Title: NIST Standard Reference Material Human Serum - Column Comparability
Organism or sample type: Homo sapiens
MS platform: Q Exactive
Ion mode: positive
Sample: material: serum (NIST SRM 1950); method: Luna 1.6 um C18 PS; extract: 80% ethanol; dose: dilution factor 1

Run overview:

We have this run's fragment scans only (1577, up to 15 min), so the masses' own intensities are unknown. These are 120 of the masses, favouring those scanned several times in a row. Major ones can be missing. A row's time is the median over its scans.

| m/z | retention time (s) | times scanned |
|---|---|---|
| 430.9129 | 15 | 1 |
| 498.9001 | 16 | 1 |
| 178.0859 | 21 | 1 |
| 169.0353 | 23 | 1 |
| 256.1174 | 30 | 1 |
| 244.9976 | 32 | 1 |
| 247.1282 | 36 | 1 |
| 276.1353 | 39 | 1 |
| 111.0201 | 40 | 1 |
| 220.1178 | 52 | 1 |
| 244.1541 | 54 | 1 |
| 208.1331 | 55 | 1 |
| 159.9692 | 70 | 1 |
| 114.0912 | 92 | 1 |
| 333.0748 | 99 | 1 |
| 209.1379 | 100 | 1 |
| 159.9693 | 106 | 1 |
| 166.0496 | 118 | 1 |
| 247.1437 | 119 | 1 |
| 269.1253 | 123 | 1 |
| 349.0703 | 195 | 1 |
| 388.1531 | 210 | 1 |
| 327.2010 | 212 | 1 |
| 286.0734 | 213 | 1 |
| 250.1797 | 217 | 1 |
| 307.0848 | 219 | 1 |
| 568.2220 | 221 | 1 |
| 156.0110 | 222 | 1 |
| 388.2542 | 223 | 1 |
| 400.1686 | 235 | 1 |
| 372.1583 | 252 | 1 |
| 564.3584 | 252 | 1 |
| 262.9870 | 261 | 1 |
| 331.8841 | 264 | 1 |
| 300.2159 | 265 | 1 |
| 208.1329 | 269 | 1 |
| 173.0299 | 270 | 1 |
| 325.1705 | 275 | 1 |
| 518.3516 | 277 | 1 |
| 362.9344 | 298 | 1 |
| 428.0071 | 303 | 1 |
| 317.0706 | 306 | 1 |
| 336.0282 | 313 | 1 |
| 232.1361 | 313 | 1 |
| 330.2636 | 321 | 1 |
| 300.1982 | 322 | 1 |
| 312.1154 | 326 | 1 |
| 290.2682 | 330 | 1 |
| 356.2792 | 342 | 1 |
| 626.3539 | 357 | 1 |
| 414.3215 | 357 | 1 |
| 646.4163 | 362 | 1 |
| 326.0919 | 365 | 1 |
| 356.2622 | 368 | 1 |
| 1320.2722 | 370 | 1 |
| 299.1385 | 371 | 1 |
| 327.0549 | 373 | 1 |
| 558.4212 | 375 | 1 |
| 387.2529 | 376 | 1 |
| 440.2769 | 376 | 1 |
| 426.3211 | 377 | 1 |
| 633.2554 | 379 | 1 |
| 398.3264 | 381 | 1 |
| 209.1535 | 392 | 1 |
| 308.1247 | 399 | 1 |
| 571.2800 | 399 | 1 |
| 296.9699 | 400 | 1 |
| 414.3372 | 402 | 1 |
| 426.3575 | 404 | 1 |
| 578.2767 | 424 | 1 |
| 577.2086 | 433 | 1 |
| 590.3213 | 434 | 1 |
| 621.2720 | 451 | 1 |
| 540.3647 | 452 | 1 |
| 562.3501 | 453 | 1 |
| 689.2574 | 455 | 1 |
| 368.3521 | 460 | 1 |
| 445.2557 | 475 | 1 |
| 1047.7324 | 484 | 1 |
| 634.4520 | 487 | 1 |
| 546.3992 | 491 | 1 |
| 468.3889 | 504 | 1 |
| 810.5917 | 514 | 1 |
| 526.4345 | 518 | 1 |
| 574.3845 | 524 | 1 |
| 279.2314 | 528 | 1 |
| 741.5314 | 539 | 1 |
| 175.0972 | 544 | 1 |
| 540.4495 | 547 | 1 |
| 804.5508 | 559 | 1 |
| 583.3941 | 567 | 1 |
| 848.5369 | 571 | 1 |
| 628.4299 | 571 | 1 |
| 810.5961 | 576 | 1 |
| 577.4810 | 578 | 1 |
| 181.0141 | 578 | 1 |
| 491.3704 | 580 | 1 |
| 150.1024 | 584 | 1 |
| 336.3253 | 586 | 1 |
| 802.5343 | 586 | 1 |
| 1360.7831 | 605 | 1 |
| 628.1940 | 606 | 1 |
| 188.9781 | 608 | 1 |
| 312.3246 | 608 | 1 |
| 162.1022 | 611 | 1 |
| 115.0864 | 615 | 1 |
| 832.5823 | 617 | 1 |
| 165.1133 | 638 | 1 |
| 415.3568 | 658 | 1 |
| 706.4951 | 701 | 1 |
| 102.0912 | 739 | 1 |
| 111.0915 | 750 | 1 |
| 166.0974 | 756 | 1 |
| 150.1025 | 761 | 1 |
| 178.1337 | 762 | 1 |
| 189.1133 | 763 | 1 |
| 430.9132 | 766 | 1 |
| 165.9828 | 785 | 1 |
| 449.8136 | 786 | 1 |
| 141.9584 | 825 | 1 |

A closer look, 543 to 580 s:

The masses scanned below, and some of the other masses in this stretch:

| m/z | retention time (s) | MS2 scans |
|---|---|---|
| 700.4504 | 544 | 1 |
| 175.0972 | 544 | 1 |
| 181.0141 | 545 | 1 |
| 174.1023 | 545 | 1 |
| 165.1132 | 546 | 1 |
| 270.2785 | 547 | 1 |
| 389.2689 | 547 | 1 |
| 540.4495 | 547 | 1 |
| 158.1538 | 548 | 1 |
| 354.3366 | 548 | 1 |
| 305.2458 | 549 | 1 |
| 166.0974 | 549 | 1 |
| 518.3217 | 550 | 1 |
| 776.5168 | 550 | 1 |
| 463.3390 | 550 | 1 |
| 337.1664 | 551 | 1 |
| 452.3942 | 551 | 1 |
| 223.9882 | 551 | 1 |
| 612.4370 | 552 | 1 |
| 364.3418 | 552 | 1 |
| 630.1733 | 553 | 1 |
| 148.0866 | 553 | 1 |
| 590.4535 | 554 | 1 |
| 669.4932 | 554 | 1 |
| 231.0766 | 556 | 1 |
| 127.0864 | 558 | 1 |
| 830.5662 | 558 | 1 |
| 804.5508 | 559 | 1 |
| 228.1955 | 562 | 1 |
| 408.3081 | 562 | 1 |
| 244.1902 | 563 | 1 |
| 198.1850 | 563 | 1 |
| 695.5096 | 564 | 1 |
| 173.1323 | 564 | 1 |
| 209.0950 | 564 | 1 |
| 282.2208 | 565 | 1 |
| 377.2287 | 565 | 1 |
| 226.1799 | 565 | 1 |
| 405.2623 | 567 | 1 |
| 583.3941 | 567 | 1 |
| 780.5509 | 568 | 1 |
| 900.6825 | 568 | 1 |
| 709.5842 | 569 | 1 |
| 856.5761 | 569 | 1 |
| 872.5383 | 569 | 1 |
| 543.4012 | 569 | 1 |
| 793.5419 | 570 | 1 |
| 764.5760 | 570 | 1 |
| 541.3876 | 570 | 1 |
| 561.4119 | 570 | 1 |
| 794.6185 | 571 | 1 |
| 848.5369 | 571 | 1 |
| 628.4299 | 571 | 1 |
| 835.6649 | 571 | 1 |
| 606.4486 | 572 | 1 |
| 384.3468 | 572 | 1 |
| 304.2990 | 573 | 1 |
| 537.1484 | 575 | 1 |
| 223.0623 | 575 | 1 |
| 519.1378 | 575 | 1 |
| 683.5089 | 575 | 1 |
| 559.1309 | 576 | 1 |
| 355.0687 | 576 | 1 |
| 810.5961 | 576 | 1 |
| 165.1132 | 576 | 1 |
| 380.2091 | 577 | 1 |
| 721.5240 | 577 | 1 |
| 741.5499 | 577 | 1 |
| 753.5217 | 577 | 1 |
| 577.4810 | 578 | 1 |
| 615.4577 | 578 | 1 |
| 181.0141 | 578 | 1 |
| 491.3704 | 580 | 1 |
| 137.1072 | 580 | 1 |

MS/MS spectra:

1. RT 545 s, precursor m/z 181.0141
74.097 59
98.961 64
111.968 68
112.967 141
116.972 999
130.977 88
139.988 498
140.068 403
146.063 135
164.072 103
Reads as inorganic or metal-containing ion.

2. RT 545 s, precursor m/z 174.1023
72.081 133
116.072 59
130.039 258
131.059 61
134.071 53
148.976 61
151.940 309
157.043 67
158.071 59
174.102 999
Best ion formula, uncertain: C10H12N3+.

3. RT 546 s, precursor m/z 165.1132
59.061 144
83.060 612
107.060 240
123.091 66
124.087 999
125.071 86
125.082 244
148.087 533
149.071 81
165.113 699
Ion formula C8H13N4+; adduct and structure open.
Annotated peaks:
59.061 = C2H7N2+
83.060 = C4H7N2+ (C4H6N2 lost)
107.060 = C6H7N2+ (C2H6N2 lost)
123.091 = C7H11N2+ (CH2N2 lost)
124.087 = C6H10N3+ (C2H3N lost)
125.082 = C5H9N4+ (C3H4 lost)
148.087 = C8H10N3+ (NH3 lost)
165.113 = C8H13N4+ (precursor)

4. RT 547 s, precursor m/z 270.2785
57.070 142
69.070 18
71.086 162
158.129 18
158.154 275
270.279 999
Likely formula C17H35NO ([M+H]+, ion C17H36NO+).
Ranked candidates for C17H35NO [M+H]+:
28% N,N-bis(2-ethylhexyl)formamide, CCCCC(CC)CN(C=O)CC(CC)CCCC
6% N,N-dioctylformamide, CCCCCCCCN(C=O)CCCCCCCC
4% N-octylnonanamide, CCCCCCCCNC(=O)CCCCCCCC
62% something else
Annotated peaks:
57.070 = C4H9+
69.070 = C5H9+
71.086 = C5H11+
158.154 = C9H20NO+
270.279 = C17H36NO+ (precursor)

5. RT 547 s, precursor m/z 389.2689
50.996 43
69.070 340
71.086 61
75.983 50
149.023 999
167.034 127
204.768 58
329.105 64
Likely formula C24H36O4 ([M+H]+, ion C24H37O4+). Class: Benzene and substituted derivatives.
Ranked candidates for C24H36O4 [M+H]+:
14% 2-O-(2-cyclohexylethyl) 1-O-octyl benzene-1,2-dicarboxylate, CCCCCCCCOC(=O)c1ccccc1C(=O)OCCC1CCCCC1
14% CCCCC(CC)COC(=O)c1ccccc1C(=O)OCCC1CCCCC1
5% 2-O-(2-ethylcyclohexyl) 1-O-octyl benzene-1,2-dicarboxylate, CCCCCCCCOC(=O)c1ccccc1C(=O)OC1CCCCC1CC
67% something else
Annotated peaks:
69.070 = C5H9+
71.086 = C5H11+
149.023 = C8H5O3+
167.034 = C8H7O4+

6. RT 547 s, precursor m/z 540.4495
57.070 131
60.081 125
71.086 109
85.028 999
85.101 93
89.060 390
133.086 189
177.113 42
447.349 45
Tentatively CCCCCCCCCCCCCCOCCOCCOCCOCCOCCOCCOCCO or a related isomer (C28H58O8, [M+NH4]+).
Annotated peaks:
57.070 = C4H9+
71.086 = C5H11+
85.028 = C4H5O2+
85.101 = C6H13+

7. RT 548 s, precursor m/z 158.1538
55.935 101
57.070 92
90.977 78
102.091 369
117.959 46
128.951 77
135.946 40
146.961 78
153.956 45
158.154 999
Likely formula C9H19NO ([M+H]+, ion C9H20NO+).

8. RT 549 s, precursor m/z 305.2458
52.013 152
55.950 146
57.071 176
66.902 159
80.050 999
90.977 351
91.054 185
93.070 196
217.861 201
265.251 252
Best ion formula, uncertain: C20H33O2+. This scan alone may not settle the call.

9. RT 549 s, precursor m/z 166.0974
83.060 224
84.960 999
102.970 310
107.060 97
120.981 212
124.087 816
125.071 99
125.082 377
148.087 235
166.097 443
Best ion formula, uncertain: C8H12N3O+.

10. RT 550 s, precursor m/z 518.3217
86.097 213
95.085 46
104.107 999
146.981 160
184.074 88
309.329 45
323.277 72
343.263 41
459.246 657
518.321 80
Likely the lipid LPC 16:0 (C24H50NO7P, [M+Na]+).
Annotated peaks:
86.097 = C5H12N+
95.085 = C7H11+
104.107 = C5H14NO+
146.981 = C2H5NaO4P+
343.263 = C23H35O2+
459.246 = C21H41NaO7P+ (C3H9N lost)
518.321 = C24H50NNaO7P+ (precursor)

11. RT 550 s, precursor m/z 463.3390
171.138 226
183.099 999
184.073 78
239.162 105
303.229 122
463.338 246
Fragments with one fitting formula: 171.138 C10H19O2+. Ranked ion formulas (unconfirmed): C26H48NaO5+, score 0.12. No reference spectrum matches.

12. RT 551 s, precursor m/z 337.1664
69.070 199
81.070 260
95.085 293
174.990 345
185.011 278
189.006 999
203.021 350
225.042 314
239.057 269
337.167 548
Reads as metal adduct ion.

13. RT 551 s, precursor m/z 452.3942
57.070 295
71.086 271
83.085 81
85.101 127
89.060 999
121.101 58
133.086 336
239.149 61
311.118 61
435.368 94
Tentatively CCCCCCCCCCCCCCOCCOCCOCCOCCOCCO or a related isomer (C24H50O6, [M+NH4]+). Class: Organooxygen compounds.
Annotated peaks:
57.070 = C4H9+
71.086 = C5H11+
83.085 = C6H11+
85.101 = C6H13+
121.101 = C9H13+
239.149 = C10H23O6+
435.368 = C24H51O6+ (NH3 lost)

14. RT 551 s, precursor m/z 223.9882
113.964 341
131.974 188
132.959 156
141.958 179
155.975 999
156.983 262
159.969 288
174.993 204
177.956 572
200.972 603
Reads as inorganic or metal-containing ion.

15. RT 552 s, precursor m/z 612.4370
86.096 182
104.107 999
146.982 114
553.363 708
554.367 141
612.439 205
Best ion formula, uncertain: C32H64NNaO6P+. Another ion of the same compound would help confirm this.
Annotated peaks:
86.096 = C5H12N+
104.107 = C5H14NO+
146.982 = C2H5NaO4P+
553.363 = C29H55NaO6P+ (C3H9N lost)
612.439 = C32H64NNaO6P+ (precursor)

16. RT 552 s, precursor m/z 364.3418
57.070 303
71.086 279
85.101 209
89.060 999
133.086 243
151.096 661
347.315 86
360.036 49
Likely 2-[2-(2-tetradecoxyethoxy)ethoxy]ethanol, CCCCCCCCCCCCCCOCCOCCOCCO or a close isomer (C20H42O4, [M+NH4]+). Class: Organooxygen compounds.
Annotated peaks:
57.070 = C4H9+
71.086 = C5H11+
85.101 = C6H13+
151.096 = C6H15O4+
347.315 = C20H43O4+ (NH3 lost)

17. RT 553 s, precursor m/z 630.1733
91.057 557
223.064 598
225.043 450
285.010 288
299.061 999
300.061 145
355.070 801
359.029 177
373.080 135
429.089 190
Reads as siloxane background ion.

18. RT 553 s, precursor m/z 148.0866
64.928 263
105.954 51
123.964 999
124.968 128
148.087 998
Best ion formula, uncertain: C8H10N3+. This scan alone may not settle the call. Much of the strong signal is not assigned to this ion.

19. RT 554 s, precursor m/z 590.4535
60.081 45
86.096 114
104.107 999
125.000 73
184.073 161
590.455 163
A weak lead: LPC O-24:2, C32H64NO6P, [M+H]+.
Annotated peaks:
60.081 = C3H10N+
86.096 = C5H12N+
104.107 = C5H14NO+
125.000 = C2H6O4P+
184.073 = C5H15NO4P+
590.455 = C32H65NO6P+ (precursor)

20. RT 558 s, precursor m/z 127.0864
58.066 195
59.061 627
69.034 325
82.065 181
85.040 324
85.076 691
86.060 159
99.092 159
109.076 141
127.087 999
Ion formula C6H11N2O+; adduct and structure open.
Annotated peaks:
58.066 = C3H8N+ (C3H3NO lost)
59.061 = C2H7N2+ (C4H4O lost)
69.034 = C4H5O+ (C2H6N2 lost)
82.065 = C5H8N+ (CH3NO lost)
85.040 = C3H5N2O+ (C3H6 lost)
85.076 = C4H9N2+ (C2H2O lost)
86.060 = C4H8NO+ (C2H3N lost)
99.092 = C5H11N2+ (CO lost)
109.076 = C6H9N2+ (H2O lost)
127.087 = C6H11N2O+ (precursor)

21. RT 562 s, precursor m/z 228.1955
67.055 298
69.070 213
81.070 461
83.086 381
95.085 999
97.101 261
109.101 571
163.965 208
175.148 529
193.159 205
Ion formula C13H26NO2+; adduct and structure open. Class: Fatty Acyls.
Annotated peaks:
67.055 = C5H7+
69.070 = C5H9+
81.070 = C6H9+
83.086 = C6H11+
95.085 = C7H11+
97.101 = C7H13+
109.101 = C8H13+
175.148 = C13H19+ (2 H2O + NH3 lost)
193.159 = C13H21O+ (H2O + NH3 lost)

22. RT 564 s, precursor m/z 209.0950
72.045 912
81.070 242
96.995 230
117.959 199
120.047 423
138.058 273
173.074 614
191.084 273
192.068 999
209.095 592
Best ion formula, uncertain: C15H13O+. This spectrum alone may not be enough to confirm it.

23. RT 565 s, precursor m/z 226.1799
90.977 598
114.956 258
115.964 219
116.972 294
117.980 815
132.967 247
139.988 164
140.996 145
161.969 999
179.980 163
Ion formula C13H24NO2+; adduct and structure open. This scan alone may not settle the call. Much of the strong signal is not assigned to this ion.

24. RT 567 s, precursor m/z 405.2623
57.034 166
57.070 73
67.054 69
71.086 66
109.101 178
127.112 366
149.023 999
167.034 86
Likely formula C24H36O5 ([M+H]+, ion C24H37O5+). Class: Benzene and substituted derivatives.
Annotated peaks:
57.034 = C3H5O+
57.070 = C4H9+
67.054 = C5H7+
71.086 = C5H11+
109.101 = C8H13+
127.112 = C8H15O+
149.023 = C8H5O3+
167.034 = C8H7O4+

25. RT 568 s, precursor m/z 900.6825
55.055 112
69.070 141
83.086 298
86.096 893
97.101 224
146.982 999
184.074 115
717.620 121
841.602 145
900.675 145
Likely the lipid PC O-44:5 (C52H96NO7P, [M+Na]+). Another ion of the same compound would help confirm this.
Annotated peaks:
55.055 = C4H7+
69.070 = C5H9+
83.086 = C6H11+
86.096 = C5H12N+
97.101 = C7H13+
146.982 = C2H5NaO4P+
717.620 = C49H81O3+
900.675 = C52H96NNaO7P+ (precursor)

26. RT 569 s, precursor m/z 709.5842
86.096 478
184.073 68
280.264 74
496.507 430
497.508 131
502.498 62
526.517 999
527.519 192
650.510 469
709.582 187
Precursor loses C3H9N to 650.510. Ranked ion formulas (unconfirmed): C38H82N2O7P+, score 0.61. The first would be C38H81N2O7P as [M+H]+. If C38H82N2O7P+: fragment formulas: 650.510 C35H73NO7P+, 526.517 C33H68NO3+, 496.507 C32H66NO2+, 280.264 C18H34NO+, 184.073 C5H15NO4P+, 86.096 C5H12N+. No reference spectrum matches.

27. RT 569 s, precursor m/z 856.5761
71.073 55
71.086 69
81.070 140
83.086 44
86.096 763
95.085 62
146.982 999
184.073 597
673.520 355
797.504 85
Likely the lipid PC 40:6 (C48H84NO8P, [M+Na]+).
Annotated peaks:
71.086 = C5H11+
81.070 = C6H9+
83.086 = C6H11+
86.096 = C5H12N+
95.085 = C7H11+
146.982 = C2H5NaO4P+
673.520 = C45H69O4+

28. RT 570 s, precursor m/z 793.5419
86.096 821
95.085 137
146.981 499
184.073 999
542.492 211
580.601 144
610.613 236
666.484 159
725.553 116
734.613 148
Fragments with one fitting formula: 95.085 C7H11+, 86.096 C5H12N+. No formula scored well. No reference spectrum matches.

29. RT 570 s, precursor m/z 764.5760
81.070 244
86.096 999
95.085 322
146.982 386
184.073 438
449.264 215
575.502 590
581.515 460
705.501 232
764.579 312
Precursor loses C3H9N to 705.501. Fragments with one fitting formula: 95.085 C7H11+, 86.096 C5H12N+, 81.070 C6H9+. No formula scored well. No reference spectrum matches.

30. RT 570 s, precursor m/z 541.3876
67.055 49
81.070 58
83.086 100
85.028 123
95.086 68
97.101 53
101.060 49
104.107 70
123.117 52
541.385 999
Fragments with one fitting formula: 123.117 C9H15+, 104.107 C5H14NO+, 101.060 C5H9O2+, 97.101 C7H13+, 95.086 C7H11+, 85.028 C4H5O2+, 83.086 C6H11+, 81.070 C6H9+, 67.055 C5H7+. Commonly read as 104.107 (choline), though other structures fit. No formula scored well. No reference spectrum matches.

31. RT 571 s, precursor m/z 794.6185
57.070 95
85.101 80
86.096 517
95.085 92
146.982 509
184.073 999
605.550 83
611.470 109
Fragments with one fitting formula: 95.085 C7H11+, 86.096 C5H12N+, 85.101 C6H13+, 57.070 C4H9+. No formula scored well. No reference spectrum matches.

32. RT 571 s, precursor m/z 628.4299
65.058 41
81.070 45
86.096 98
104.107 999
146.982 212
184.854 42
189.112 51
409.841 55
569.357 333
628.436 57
Likely the lipid LPC 24:1 (C32H64NO7P, [M+Na]+).
Annotated peaks:
81.070 = C6H9+
86.096 = C5H12N+
104.107 = C5H14NO+
146.982 = C2H5NaO4P+
189.112 = C9H17O4+
569.357 = C29H55NaO7P+ (C3H9N lost)
628.436 = C32H64NNaO7P+ (precursor)

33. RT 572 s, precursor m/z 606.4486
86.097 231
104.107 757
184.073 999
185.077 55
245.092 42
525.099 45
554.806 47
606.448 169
Comes out with scan 32, and together they fit one molecule, C32H64NO7P, as [M+Na]+ there and [M+H]+ here. Level 3: LPC 24:1 | C32H64NO7P | [M+H]+. The chain is known only by its carbons and double bonds.
Annotated peaks:
86.097 = C5H12N+
104.107 = C5H14NO+
184.073 = C5H15NO4P+
606.448 = C32H65NO7P+ (precursor)

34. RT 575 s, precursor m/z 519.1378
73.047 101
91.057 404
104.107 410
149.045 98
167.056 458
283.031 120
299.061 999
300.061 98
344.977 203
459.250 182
Reads as siloxane background ion.

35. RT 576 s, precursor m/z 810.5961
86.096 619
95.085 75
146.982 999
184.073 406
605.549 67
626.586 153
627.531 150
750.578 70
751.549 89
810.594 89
Best ion formula, uncertain: C46H85NO8P+. This scan alone may not settle the call.
Annotated peaks:
86.096 = C5H12N+
95.085 = C7H11+
184.073 = C5H15NO4P+
605.549 = C39H73O4+
626.586 = C42H76NO2+
750.578 = C44H81NO6P+ (C2H4O2 lost)
810.594 = C46H85NO8P+ (precursor)

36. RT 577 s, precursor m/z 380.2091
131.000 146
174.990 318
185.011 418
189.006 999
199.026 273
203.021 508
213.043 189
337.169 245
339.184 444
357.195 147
Reads as metal adduct ion.

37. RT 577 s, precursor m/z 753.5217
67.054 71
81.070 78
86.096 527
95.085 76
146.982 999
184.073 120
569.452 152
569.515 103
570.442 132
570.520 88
Likely the lipid PC 32:2 (C40H76NO8P, [M+Na]+). What was isolated is the M+1 isotope of that ion.

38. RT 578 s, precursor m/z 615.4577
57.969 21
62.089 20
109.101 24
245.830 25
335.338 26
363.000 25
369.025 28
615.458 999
Best ion formula, uncertain: C36H64NaO6+. Another ion of the same compound would help confirm this.

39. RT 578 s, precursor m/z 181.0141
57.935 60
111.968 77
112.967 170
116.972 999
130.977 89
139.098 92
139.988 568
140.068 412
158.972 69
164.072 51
Reads as inorganic or metal-containing ion.

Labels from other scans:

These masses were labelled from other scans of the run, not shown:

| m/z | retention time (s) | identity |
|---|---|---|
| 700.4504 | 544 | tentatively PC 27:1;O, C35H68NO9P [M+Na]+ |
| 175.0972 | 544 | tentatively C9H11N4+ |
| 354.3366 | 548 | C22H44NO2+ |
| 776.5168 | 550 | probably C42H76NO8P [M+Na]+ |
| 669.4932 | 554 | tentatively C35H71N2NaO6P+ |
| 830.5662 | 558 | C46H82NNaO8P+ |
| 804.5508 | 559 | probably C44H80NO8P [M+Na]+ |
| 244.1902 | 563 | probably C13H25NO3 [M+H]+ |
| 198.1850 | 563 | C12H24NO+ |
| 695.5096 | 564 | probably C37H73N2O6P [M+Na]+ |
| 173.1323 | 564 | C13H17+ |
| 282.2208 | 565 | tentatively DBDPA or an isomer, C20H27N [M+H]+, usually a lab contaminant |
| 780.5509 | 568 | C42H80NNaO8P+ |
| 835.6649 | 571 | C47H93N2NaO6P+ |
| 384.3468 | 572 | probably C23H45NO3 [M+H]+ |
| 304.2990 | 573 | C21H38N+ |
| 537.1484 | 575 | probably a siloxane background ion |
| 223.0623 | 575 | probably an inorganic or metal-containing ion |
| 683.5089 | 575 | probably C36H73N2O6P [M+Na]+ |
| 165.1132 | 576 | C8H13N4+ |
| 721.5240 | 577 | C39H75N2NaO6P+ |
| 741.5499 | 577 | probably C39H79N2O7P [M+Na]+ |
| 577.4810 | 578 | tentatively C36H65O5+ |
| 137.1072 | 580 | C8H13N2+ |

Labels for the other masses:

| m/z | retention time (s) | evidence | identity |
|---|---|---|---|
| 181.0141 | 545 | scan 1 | probably an inorganic or metal-containing ion |
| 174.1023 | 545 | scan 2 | tentatively C10H12N3+ |
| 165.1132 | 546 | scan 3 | C8H13N4+ |
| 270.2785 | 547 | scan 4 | probably C17H35NO [M+H]+ |
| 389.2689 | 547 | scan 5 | probably C24H36O4 [M+H]+ |
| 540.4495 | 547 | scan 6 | tentatively CCCCCCCCCCCCCCOCCOCCOCCOCCOCCOCCOCCO or an isomer, C28H58O8 [M+NH4]+, usually a lab contaminant |
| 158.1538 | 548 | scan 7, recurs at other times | probably C9H19NO [M+H]+ (perhaps background, or a peak's tail) |
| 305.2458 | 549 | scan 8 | tentatively C20H33O2+ |
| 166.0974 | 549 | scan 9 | tentatively C8H12N3O+ |
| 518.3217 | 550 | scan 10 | likely LPC 16:0, C24H50NO7P [M+Na]+ |
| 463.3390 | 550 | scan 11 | no label |
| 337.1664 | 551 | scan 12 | probably a metal adduct ion |
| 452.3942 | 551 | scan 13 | tentatively CCCCCCCCCCCCCCOCCOCCOCCOCCOCCO or an isomer, C24H50O6 [M+NH4]+, usually a lab contaminant |
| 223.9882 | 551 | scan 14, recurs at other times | probably an inorganic or metal-containing ion (perhaps background, or a peak's tail) |
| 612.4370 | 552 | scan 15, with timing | probably [M+Na]+ of the molecule that gives 590.4535 (tentatively LPC O-24:2) |
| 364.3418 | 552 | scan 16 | likely 2-[2-(2-tetradecoxyethoxy)ethoxy]ethanol or an isomer, C20H42O4 [M+NH4]+, usually a lab contaminant |
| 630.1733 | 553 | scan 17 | probably a siloxane background ion |
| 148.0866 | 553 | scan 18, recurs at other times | tentatively C8H10N3+ (the spectrum may be mixed) (perhaps background, or a peak's tail) |
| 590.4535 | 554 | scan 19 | tentatively LPC O-24:2, C32H64NO6P [M+H]+ |
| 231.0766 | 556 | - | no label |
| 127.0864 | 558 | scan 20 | C6H11N2O+ |
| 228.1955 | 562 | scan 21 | C13H26NO2+ |
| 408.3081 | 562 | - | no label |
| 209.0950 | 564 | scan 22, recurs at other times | tentatively C15H13O+ (perhaps background, or a peak's tail) |
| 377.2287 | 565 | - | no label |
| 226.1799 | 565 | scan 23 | probably C13H24NO2+ (the spectrum may be mixed) |
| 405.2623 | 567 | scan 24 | probably C24H36O5 [M+H]+ |
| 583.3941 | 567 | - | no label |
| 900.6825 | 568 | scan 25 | likely PC O-44:5, C52H96NO7P [M+Na]+ |
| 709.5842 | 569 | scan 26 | no label |
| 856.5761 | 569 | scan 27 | likely PC 40:6, C48H84NO8P [M+Na]+ |
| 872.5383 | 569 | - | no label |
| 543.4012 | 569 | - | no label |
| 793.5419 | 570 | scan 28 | no label |
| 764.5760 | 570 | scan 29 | no label |
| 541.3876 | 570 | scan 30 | no label |
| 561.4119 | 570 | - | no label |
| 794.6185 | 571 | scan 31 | no label |
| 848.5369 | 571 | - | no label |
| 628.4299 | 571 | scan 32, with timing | probably [M+Na]+ of the molecule that gives 606.4486 (LPC 24:1) |
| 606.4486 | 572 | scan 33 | LPC 24:1, C32H64NO7P [M+H]+ |
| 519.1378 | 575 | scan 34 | probably a siloxane background ion |
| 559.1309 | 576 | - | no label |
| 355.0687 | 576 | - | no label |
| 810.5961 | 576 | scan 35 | tentatively C46H85NO8P+ |
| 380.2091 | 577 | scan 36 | probably a metal adduct ion |
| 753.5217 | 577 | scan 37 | perhaps an isotope peak of C40H76NNaO8P+ |
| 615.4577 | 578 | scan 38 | tentatively C36H64NaO6+ |
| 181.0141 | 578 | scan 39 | probably an inorganic or metal-containing ion |
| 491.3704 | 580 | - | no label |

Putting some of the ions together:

- At 554 s, 2 masses probably come from one molecule, tentatively LPC O-24:2 (C32H64NO6P): 590.4535 [M+H]+ and 612.4370 [M+Na]+.
- At 572 s, 2 masses probably come from one molecule, LPC 24:1 (C32H64NO7P): 606.4486 [M+H]+ and 628.4299 [M+Na]+.